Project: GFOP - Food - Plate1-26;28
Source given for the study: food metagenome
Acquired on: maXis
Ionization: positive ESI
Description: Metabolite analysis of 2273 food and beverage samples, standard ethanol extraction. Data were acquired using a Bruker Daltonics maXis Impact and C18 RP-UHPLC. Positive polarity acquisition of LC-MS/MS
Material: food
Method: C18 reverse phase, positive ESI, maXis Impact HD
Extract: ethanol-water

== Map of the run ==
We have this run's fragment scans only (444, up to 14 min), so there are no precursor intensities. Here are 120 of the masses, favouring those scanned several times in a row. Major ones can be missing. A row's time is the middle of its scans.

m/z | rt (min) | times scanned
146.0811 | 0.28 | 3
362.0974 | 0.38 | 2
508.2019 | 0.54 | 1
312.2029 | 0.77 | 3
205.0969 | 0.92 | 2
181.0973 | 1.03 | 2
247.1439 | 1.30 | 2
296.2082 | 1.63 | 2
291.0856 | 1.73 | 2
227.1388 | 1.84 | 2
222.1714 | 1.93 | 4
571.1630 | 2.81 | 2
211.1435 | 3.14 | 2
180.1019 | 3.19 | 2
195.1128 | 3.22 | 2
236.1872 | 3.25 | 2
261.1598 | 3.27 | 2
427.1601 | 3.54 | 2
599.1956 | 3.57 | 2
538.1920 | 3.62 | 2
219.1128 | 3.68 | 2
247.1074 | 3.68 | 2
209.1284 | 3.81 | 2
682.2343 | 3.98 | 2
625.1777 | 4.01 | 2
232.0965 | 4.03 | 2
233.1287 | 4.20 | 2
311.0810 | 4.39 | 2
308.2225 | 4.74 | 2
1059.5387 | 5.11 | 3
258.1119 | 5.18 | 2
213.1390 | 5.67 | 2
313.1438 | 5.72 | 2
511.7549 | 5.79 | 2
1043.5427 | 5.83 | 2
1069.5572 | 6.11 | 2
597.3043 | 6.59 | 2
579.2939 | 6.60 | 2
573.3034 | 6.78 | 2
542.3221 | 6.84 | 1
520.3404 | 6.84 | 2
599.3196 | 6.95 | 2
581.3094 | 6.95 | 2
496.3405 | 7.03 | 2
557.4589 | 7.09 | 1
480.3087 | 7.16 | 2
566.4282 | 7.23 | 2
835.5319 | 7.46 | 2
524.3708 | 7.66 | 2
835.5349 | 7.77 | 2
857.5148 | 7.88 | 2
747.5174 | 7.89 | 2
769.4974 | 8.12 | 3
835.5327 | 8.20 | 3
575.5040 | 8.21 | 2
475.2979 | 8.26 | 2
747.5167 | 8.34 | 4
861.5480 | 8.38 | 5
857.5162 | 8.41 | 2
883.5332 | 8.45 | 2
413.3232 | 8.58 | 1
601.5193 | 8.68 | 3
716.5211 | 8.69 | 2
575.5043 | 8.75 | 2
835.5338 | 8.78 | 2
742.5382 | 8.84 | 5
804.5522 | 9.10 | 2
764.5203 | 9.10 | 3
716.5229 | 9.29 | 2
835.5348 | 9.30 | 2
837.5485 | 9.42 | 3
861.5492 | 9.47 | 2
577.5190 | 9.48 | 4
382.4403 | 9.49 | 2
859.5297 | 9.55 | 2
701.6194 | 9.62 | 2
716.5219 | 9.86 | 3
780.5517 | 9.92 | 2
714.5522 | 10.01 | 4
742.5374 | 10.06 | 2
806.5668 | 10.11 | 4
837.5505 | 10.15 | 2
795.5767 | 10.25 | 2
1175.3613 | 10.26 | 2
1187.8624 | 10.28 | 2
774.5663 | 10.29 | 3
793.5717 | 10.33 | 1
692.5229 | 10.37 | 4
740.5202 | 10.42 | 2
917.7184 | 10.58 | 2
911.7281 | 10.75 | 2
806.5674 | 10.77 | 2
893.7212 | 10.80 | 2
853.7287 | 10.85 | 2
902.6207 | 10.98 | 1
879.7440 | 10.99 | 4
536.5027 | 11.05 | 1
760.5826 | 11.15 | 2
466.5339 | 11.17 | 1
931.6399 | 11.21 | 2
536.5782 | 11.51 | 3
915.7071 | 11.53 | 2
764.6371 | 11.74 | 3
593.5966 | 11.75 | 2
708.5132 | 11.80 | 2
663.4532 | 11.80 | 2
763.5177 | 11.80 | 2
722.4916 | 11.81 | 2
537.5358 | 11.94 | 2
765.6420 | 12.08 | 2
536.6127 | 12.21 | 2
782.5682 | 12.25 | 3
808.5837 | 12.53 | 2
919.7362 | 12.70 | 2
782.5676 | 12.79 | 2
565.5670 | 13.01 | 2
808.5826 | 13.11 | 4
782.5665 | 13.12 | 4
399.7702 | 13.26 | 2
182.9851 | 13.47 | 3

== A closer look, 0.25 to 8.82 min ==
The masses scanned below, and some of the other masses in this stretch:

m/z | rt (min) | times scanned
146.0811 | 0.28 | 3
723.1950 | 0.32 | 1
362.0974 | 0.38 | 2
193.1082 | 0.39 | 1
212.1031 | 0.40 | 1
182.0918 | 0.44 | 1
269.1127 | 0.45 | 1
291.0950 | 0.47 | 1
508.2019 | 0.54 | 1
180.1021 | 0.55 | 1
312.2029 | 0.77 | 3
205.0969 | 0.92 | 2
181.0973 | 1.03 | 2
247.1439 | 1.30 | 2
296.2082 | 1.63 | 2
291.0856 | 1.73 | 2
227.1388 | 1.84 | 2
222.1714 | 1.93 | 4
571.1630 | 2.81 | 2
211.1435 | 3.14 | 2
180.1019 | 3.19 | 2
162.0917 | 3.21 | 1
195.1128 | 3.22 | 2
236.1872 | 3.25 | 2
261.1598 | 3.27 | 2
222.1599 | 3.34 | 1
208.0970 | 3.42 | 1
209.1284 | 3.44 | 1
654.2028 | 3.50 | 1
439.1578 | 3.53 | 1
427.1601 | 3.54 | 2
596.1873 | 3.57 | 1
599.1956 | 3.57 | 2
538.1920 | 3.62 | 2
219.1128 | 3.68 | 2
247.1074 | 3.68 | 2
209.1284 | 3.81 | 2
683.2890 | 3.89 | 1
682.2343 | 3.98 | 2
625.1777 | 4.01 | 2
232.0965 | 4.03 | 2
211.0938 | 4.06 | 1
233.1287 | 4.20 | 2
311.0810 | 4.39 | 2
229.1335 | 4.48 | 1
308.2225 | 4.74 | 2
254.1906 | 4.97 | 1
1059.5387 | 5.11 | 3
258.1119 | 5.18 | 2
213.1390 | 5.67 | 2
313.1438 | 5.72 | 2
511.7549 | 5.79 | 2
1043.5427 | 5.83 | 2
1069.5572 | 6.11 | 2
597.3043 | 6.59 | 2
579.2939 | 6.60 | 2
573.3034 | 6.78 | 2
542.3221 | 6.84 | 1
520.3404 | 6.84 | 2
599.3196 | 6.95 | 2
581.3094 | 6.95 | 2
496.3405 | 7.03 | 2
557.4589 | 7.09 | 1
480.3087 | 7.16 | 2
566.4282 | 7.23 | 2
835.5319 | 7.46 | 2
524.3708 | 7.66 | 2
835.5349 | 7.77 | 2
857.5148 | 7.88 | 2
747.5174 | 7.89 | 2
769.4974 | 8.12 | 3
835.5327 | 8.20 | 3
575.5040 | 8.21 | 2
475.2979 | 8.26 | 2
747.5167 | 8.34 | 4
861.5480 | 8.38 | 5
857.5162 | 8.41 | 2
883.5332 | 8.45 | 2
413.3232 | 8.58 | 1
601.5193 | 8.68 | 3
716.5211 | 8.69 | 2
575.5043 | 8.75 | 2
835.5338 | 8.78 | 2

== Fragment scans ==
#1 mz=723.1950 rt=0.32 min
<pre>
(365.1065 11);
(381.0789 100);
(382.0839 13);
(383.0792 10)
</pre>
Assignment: Ranked ion formulas (unconfirmed): C27H40NaO21+ 0.69. Top candidate: [M+Na]+ of C27H40O21. Under C27H40NaO21+: fragments: 383.0792 C11H20NaO13+, 381.0789 C15H18NaO10+. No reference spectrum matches.

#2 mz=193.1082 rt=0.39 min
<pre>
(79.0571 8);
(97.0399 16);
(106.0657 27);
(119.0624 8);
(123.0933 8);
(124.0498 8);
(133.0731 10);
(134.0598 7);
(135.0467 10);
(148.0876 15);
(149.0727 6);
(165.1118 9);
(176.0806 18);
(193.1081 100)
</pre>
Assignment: Losses from the precursor: NH3 to 176.0806, CH3NO to 148.0876. Low-mass fragments fit 106.0657 C7H8N+, 97.0399 C4H5N2O+. Formula: undetermined. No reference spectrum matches.

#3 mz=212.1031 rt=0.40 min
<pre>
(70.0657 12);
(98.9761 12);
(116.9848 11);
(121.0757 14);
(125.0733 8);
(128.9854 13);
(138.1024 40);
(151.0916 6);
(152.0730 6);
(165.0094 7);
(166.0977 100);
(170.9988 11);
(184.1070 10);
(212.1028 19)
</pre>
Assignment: Ion C9H14N3O3+, likely [M+H]+ of C9H13N3O3; structure open. Confidence 0.88. Class: Carboxylic acids and derivatives. This scan alone may not settle the call.
Peak assignments:
m/z 70.0657 C4H8N+
m/z 121.0757 C7H9N2+ loss of C2H5NO3
m/z 138.1024 C7H12N3+ loss of C2H2O3
m/z 166.0977 C8H12N3O+ loss of CH2O2
m/z 212.1028 precursor

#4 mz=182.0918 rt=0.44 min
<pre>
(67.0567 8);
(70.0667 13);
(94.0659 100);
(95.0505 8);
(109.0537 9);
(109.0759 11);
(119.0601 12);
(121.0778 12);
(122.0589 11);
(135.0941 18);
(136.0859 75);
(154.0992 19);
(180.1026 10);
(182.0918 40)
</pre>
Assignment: Best ion formula, uncertain: C8H12N3O2+. Possibly formed in the source.

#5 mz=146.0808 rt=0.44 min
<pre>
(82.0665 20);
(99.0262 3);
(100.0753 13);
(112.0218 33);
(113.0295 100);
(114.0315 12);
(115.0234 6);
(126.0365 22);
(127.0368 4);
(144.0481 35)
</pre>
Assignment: Composition C6H12NO3+; not identified further. This scan alone may not settle the call. Some main peaks are unassigned, so the spectrum may be mixed.

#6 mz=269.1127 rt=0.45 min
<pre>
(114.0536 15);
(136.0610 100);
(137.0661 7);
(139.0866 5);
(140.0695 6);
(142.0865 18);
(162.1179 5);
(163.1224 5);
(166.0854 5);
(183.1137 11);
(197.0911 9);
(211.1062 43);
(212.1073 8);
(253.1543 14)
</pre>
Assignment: Ion C12H17N2O5+, likely [M+H]+ of C12H16N2O5; structure open. Confidence 0.91. Class: Carboxylic acids and derivatives. This scan alone may not settle the call.
Peak assignments:
m/z 136.0610 C4H10NO4+
m/z 139.0866 C7H11N2O+
m/z 142.0865 C7H12NO2+
m/z 163.1224 C10H15N2+
m/z 166.0854 C9H12NO2+
m/z 183.1137 C9H15N2O2+ loss of C3H2O3

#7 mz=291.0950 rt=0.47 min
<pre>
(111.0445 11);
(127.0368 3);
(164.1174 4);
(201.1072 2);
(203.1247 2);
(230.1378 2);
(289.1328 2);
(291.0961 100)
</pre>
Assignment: Elutes with scan 6, and together they fit one molecule, C12H16N2O5, as [M+H]+ there and [M+Na]+ here. So this ion is probably C12H16N2NaO5+.
Peak assignments:
m/z 111.0445 C6H7O2+
m/z 127.0368 C4H8NaO3+
m/z 291.0961 precursor

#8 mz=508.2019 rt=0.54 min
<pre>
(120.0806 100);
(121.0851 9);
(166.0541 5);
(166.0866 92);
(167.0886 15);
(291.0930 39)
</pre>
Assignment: Best ion formula, uncertain: C21H34NO13+. This ion alone may not settle the call. Confidence 0.69.
Peak assignments:
m/z 120.0806 C8H10N+
m/z 166.0866 C9H12NO2+
m/z 291.0930 C8H19O11+

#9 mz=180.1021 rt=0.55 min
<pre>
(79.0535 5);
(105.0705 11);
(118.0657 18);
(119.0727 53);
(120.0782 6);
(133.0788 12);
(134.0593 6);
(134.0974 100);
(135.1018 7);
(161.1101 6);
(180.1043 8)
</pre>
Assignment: Ion C10H14NO2+, likely [M+H]+ of C10H13NO2; structure open. This scan alone may not settle the call. Confidence 0.88.
Peak assignments:
m/z 79.0535 C6H7+
m/z 105.0705 C8H9+ loss of C2H5NO2
m/z 118.0657 C8H8N+ loss of C2H6O2
m/z 119.0727 C8H9N+•
m/z 134.0593 C8H8NO+ loss of C2H6O
m/z 134.0974 C9H12N+ loss of CH2O2

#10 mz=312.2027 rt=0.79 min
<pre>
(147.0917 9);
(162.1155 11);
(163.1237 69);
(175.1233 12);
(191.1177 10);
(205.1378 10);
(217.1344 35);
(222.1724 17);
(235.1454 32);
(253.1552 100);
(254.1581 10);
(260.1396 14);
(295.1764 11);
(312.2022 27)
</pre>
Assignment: Best ion formula, uncertain: C14H26N5O3+. Confidence 0.59.
Peak assignments:
m/z 147.0917 C9H11N2+
m/z 162.1155 C10H14N2+•
m/z 163.1237 C10H15N2+
m/z 175.1233 C11H15N2+
m/z 191.1177 C11H15N2O+
m/z 217.1344 C13H17N2O+
m/z 253.1552 C13H21N2O3+ loss of CH5N3
m/z 295.1764 C14H23N4O3+ loss of NH3
m/z 312.2022 precursor

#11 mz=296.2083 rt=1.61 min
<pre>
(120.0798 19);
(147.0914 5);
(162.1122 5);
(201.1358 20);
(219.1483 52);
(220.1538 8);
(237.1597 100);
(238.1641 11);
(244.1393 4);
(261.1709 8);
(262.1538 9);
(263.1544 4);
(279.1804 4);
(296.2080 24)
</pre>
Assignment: Low-mass fragments fit 147.0914 C9H11N2+. Ranked ion formulas (unconfirmed): C14H26N5O2+ 0.12. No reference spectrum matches.

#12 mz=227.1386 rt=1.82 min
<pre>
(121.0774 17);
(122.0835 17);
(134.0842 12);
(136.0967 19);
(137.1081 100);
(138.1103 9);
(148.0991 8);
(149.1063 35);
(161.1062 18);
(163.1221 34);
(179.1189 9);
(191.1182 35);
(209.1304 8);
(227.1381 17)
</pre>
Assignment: [M+H]+ of C11H18N2O3; a weak lead is cyclo(L-Leu-L-4-Hyp), CC(C)CC1NC(=O)C2CC(O)CN2C1=O or something close to it. This scan alone may not settle the call. Confidence 0.54.
Structure candidates for C11H18N2O3 [M+H]+, most likely first:
cyclo(L-Leu-L-4-Hyp), CC(C)CC1NC(=O)C2CC(O)CN2C1=O (14%)
CC(C)CC1NC(=O)C2C(O)CCN2C1=O (13%)
CCC(C)C1NC(=O)C2CC(O)CN2C1=O (4%)
CCC(C)C1NC(=O)C2C(O)CCN2C1=O (4%)
cyclo(2-Hydroxy-Pro-Leu), CC(C)CC1NC(=O)C2(O)CCCN2C1=O (3%)
something else (62%)
Peak assignments:
m/z 122.0835 C7H10N2+•
m/z 134.0842 C8H10N2+•
m/z 136.0967 C5H14NO3+ loss of C6H5N
m/z 137.1081 C8H13N2+ loss of C3H6O3
m/z 163.1221 C10H15N2+ loss of CH2O2 + H2O
m/z 179.1189 C10H15N2O+ loss of CH4O2
m/z 191.1182 C11H15N2O+ loss of 2 H2O
m/z 227.1381 precursor

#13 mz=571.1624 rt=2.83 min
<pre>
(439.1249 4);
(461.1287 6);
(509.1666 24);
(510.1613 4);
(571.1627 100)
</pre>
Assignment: Composition C23H32NaO15+; not identified further. This scan alone may not settle the call.

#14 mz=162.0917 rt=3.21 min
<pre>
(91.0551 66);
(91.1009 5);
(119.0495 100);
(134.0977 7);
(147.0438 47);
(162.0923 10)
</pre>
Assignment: Best ion formula, uncertain: C10H12NO+. This ion alone may not settle the call. Confidence 0.82.
Peak assignments:
m/z 91.0551 C7H7+ loss of C3H5NO
m/z 119.0495 C8H7O+ loss of C2H5N
m/z 162.0923 precursor

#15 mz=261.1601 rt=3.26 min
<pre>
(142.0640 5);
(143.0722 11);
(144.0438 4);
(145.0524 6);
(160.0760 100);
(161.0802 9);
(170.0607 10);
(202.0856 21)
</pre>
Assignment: [M]+ of C15H21N2O2; best candidate, uncertain: COC(=O)C(Cc1c[nH]c2ccccc12)[N+](C)(C)C. Confidence 0.55.
Structure candidates for C15H21N2O2 [M]+, most likely first:
COC(=O)C(Cc1c[nH]c2ccccc12)[N+](C)(C)C (55%)
something else (45%)
Peak assignments:
m/z 143.0722 C10H9N+•
m/z 160.0760 C10H10NO+
m/z 202.0856 C12H12NO2+ loss of C3H9N

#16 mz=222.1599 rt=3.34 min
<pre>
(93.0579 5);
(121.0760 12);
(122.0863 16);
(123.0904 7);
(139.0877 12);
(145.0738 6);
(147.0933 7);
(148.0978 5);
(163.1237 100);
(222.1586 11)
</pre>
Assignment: Best ion formula, uncertain: C12H20N3O+. The call may need more than this one scan. Confidence 0.83.
Peak assignments:
m/z 121.0760 C7H9N2+
m/z 163.1237 C10H15N2+ loss of C2H5NO
m/z 222.1586 precursor

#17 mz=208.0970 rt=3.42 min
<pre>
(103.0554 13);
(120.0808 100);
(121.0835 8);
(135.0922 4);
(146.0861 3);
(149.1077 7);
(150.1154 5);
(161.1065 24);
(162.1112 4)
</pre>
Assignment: Likely N-acetylphenylalanine, CC(=O)NC(Cc1ccccc1)C(=O)O (C11H13NO3, [M+H]+). Confidence 0.77. Class: Carboxylic acids and derivatives.
Structure candidates for C11H13NO3 [M+H]+, most likely first:
N-acetylphenylalanine, CC(=O)NC(Cc1ccccc1)C(=O)O (77%)
something else (23%)
Peak assignments:
m/z 120.0808 C8H10N+ phenylalanine immonium

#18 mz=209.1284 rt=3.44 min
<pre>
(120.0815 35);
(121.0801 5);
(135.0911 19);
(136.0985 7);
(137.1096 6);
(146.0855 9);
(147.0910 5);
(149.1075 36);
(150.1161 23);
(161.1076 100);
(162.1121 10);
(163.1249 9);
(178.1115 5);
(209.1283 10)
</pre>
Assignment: Best ion formula, uncertain: C11H17N2O2+. This ion alone may not settle the call. Confidence 0.77.
Peak assignments:
m/z 120.0815 C8H10N+ loss of C3H7NO2
m/z 135.0911 C8H11N2+ loss of C3H6O2
m/z 147.0910 C9H11N2+ loss of C2H6O2
m/z 149.1075 C9H13N2+ loss of C2H4O2
m/z 150.1161 C9H14N2+•
m/z 161.1076 C10H13N2+ loss of CH4O2
m/z 209.1283 precursor

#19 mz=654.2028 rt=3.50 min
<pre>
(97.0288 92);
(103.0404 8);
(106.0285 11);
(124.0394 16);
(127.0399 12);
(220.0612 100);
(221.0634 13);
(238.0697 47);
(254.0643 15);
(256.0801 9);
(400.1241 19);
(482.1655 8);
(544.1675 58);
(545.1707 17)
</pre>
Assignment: Best ion formula, uncertain: C29H36NO16+. Confidence 0.59.
Peak assignments:
m/z 97.0288 C5H5O2+
m/z 106.0285 C6H4NO+
m/z 124.0394 C6H6NO2+
m/z 127.0399 C6H7O3+
m/z 220.0612 C11H10NO4+
m/z 400.1241 C17H22NO10+
m/z 482.1655 C22H28NO11+
m/z 544.1675 C23H30NO14+

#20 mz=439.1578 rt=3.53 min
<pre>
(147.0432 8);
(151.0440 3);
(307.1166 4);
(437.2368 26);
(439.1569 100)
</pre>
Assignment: Best ion formula, uncertain: C19H28NaO10+. This ion alone may not settle the call.

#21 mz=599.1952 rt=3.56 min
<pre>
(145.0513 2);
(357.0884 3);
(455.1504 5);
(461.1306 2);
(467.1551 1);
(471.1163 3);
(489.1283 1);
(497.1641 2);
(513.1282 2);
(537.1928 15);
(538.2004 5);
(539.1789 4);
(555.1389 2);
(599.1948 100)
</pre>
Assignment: Ion C25H36NaO15+, likely [M+Na]+ of C25H36O15; structure open. Confidence 0.78.
Structure candidates for C25H36O15 [M+Na]+, most likely first:
CC(O)(CC(=O)O)CC(=O)OCC1OC(OCCc2ccc(O)cc2)C(OC2OCC(O)(CO)C2O)C(O)C1O (21%)
something else (79%)
Peak assignments:
m/z 455.1504 C19H28NaO11+
m/z 461.1306 C19H25O13+
m/z 467.1551 C22H27O11+
m/z 537.1928 C24H34NaO12+ loss of CH2O3
m/z 538.2004 C24H35NaO12+•
m/z 599.1948 precursor

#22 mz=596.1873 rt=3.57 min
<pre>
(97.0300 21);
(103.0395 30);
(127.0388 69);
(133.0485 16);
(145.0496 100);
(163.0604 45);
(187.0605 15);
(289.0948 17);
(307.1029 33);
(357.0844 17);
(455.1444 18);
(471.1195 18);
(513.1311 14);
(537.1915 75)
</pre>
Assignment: Low-mass fragments fit 103.0395 C4H7O3+. Formula: undetermined. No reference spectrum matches.

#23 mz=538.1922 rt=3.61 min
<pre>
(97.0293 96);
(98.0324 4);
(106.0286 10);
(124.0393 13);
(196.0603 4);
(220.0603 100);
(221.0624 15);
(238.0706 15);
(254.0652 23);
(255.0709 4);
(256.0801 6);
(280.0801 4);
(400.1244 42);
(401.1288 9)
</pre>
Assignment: [M+H]+ of C25H31NO12; a weak lead is O=C(OCC1(O)COC(OC2C(Oc3ccc(CCO)cc3)OC(CO)C(O)C2O)C1O)c1cccnc1 or something close to it. Confidence 0.56. Class: Organooxygen compounds.
Peak assignments:
m/z 97.0293 C5H5O2+
m/z 106.0286 C6H4NO+
m/z 124.0393 C6H6NO2+
m/z 196.0603 C9H10NO4+
m/z 220.0603 C11H10NO4+
m/z 238.0706 C11H12NO5+
m/z 254.0652 C11H12NO6+
m/z 400.1244 C17H22NO10+

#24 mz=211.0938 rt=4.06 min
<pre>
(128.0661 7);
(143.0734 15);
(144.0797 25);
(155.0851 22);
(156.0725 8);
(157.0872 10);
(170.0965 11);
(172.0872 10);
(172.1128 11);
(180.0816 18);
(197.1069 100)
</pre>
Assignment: Formula: undetermined. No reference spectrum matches.

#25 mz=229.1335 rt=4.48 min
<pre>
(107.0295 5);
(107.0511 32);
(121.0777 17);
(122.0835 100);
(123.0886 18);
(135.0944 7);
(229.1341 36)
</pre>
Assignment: Best ion formula, uncertain: C14H17N2O+. This ion alone may not settle the call. Confidence 0.85.
Peak assignments:
m/z 122.0835 C7H10N2+•
m/z 229.1341 precursor

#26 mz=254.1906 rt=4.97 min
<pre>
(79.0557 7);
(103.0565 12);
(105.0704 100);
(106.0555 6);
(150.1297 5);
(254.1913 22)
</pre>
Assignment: Low-mass fragments fit 105.0704 C8H9+. Ranked ion formulas (unconfirmed): C18H24N+ 0.78. Top candidate: [M+H]+ of C18H23N. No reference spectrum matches.

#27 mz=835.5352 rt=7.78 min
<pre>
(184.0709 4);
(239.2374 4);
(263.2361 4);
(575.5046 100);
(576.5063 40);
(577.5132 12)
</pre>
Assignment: Tentatively the lipid PI 34:2 (C43H79O13P, [M+H]+). Confidence 0.64.
Peak assignments:
m/z 239.2374 C16H31O+
m/z 575.5046 C37H67O4+

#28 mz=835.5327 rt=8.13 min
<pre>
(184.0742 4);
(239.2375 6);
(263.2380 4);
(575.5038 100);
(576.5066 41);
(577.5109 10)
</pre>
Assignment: Tentatively the lipid PI 34:2 (C43H79O13P, [M+H]+). Confidence 0.64.
Peak assignments:
m/z 239.2375 C16H31O+
m/z 575.5038 C37H67O4+

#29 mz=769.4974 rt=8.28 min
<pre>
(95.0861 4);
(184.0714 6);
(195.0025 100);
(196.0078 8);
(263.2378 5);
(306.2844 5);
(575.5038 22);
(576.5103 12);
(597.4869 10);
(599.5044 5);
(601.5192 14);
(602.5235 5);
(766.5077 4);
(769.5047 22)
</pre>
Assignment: Ion C40H75NaO10P+, likely [M+Na]+ of C40H75O10P; structure open. Confidence 0.84. Class: Glycerophospholipids.
Peak assignments:
m/z 195.0025 C3H9NaO6P+
m/z 263.2378 C18H31O+
m/z 599.5044 C39H67O4+
m/z 769.5047 precursor

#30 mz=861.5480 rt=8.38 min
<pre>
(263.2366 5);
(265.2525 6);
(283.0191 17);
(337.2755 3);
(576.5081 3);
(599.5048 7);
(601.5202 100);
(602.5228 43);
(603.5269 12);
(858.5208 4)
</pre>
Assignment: Ion C45H82O13P+, likely [M+H]+ of C45H81O13P; structure open. Confidence 0.84.
Peak assignments:
m/z 263.2366 C18H31O+
m/z 265.2525 C18H33O+
m/z 599.5048 C39H67O4+
m/z 601.5202 C39H69O4+

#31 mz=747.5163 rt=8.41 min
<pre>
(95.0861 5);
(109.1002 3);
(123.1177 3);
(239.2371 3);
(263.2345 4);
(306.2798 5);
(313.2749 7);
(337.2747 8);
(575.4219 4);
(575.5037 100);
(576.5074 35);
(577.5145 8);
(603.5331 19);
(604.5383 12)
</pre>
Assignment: Best ion formula, uncertain: C40H76O10P+.
Peak assignments:
m/z 95.0861 C7H11+
m/z 313.2749 C19H37O3+
m/z 337.2747 C21H37O3+
m/z 575.5037 C37H67O4+
m/z 603.5331 C39H71O4+

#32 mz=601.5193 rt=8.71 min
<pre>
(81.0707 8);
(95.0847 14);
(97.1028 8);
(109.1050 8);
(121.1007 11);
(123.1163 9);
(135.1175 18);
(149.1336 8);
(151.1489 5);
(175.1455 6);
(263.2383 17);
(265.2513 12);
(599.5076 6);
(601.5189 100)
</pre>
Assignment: Low-mass fragments fit 151.1489 C11H19+, 135.1175 C10H15+, 123.1163 C9H15+, 121.1007 C9H13+, 81.0707 C6H9+. Formula: undetermined. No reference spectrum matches.

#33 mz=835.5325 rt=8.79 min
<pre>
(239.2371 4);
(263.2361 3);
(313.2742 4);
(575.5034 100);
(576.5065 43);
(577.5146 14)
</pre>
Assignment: Tentatively the lipid PI 34:2 (C43H79O13P, [M+H]+). Confidence 0.64.
Peak assignments:
m/z 575.5034 C37H67O4+

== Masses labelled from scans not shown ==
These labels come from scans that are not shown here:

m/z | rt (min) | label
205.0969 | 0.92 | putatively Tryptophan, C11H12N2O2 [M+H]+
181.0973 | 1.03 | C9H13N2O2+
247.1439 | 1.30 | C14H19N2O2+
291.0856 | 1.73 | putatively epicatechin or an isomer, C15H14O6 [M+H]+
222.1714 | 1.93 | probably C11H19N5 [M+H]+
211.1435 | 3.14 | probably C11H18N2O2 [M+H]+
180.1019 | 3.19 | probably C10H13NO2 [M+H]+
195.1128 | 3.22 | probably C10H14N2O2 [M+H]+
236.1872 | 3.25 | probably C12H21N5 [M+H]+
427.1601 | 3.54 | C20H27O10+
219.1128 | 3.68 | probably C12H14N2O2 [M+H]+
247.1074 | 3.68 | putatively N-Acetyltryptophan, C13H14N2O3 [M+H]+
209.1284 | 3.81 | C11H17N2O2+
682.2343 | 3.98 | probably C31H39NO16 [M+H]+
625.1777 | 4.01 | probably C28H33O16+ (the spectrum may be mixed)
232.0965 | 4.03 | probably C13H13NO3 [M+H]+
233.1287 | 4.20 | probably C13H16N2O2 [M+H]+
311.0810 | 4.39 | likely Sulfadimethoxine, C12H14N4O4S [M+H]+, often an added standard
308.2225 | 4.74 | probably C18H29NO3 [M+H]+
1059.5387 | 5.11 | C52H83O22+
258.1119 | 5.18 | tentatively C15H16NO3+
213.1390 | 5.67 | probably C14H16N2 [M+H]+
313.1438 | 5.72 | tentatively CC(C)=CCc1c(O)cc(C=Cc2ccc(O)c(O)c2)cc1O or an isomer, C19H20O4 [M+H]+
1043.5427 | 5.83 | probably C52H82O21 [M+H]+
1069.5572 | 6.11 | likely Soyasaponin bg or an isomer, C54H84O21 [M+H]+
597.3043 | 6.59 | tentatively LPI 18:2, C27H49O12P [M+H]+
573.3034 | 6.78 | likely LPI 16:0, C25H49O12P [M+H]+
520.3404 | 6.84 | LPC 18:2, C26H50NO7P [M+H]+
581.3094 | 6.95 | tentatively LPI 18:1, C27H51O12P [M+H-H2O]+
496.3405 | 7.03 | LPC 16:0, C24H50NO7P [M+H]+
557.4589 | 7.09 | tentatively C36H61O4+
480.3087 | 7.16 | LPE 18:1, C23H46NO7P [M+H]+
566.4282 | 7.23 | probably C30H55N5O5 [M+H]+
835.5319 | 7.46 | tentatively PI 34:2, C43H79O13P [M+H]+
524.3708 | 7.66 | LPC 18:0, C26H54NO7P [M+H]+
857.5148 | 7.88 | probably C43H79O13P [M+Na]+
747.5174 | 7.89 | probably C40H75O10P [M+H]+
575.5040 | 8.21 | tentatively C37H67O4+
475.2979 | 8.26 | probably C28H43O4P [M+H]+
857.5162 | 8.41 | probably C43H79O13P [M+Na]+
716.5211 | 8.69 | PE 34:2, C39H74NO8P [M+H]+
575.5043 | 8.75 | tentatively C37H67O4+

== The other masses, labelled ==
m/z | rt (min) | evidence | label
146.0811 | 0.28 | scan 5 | probably C6H12NO3+ (the spectrum may be mixed)
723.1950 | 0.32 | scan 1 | no label
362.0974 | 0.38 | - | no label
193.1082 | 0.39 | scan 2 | no label
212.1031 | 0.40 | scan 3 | probably C9H13N3O3 [M+H]+
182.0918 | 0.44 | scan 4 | tentatively C8H12N3O2+
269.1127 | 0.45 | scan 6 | probably C12H16N2O5 [M+H]+
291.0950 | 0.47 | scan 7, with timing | probably [M+Na]+ of the molecule that gives 269.1127 (C12H16N2O5)
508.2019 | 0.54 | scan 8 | tentatively C21H34NO13+
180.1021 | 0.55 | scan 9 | probably C10H13NO2 [M+H]+
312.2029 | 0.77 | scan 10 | tentatively C14H26N5O3+
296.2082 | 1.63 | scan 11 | no label
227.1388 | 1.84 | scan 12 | tentatively cyclo(L-Leu-L-4-Hyp) or an isomer, C11H18N2O3 [M+H]+
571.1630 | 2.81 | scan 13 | probably C23H32NaO15+
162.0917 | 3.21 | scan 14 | tentatively C10H12NO+
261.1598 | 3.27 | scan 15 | tentatively COC(=O)C(Cc1c[nH]c2ccccc12)[N+](C)(C)C, C15H21N2O2 [M]+
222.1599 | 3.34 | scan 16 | tentatively C12H20N3O+
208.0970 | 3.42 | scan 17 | likely N-acetylphenylalanine, C11H13NO3 [M+H]+
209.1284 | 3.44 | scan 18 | tentatively C11H17N2O2+
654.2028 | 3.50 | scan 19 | tentatively C29H36NO16+
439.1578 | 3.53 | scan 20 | tentatively C19H28NaO10+
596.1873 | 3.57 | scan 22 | no label
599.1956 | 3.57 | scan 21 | probably C25H36O15 [M+Na]+
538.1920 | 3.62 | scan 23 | tentatively O=C(OCC1(O)COC(OC2C(Oc3ccc(CCO)cc3)OC(CO)C(O)C2O)C1O)c1cccnc1 or an isomer, C25H31NO12 [M+H]+
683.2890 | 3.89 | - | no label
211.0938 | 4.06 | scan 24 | no label
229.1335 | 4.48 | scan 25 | tentatively C14H17N2O+
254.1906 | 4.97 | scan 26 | no label
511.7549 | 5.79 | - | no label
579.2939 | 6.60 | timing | probably [M+H-H2O]+ of the molecule that gives 597.3043 (tentatively LPI 18:2)
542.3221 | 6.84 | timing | probably [M+Na]+ of the molecule that gives 520.3404 (LPC 18:2)
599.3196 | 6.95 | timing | probably [M+H]+ of the molecule that gives 581.3094 (tentatively LPI 18:1)
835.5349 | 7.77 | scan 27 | tentatively PI 34:2, C43H79O13P [M+H]+
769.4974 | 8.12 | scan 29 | probably C40H75O10P [M+Na]+
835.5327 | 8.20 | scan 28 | tentatively PI 34:2, C43H79O13P [M+H]+
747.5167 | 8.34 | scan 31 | tentatively C40H76O10P+
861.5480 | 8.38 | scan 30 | probably C45H81O13P [M+H]+
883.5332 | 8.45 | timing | probably [M+Na]+ of the molecule that gives 861.5480 (C45H81O13P)
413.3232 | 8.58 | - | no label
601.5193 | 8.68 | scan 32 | no label
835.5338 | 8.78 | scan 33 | tentatively PI 34:2, C43H79O13P [M+H]+

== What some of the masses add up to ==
- At 0.45 min, 2 masses probably come from one molecule, C12H16N2O5: 269.1127 [M+H]+ and 291.0950 [M+Na]+.
- At 6.59 min, 2 masses probably come from one molecule, tentatively LPI 18:2 (C27H49O12P): 597.3043 [M+H]+ and 579.2939 [M+H-H2O]+.
- At 6.84 min, 2 masses probably come from one molecule, LPC 18:2 (C26H50NO7P): 520.3404 [M+H]+ and 542.3221 [M+Na]+.
- At 6.95 min, 2 masses probably come from one molecule, tentatively LPI 18:1 (C27H51O12P): 581.3094 [M+H-H2O]+ and 599.3196 [M+H]+.
- At 8.38 min, 2 masses probably come from one molecule, C45H81O13P: 861.5480 [M+H]+ and 883.5332 [M+Na]+.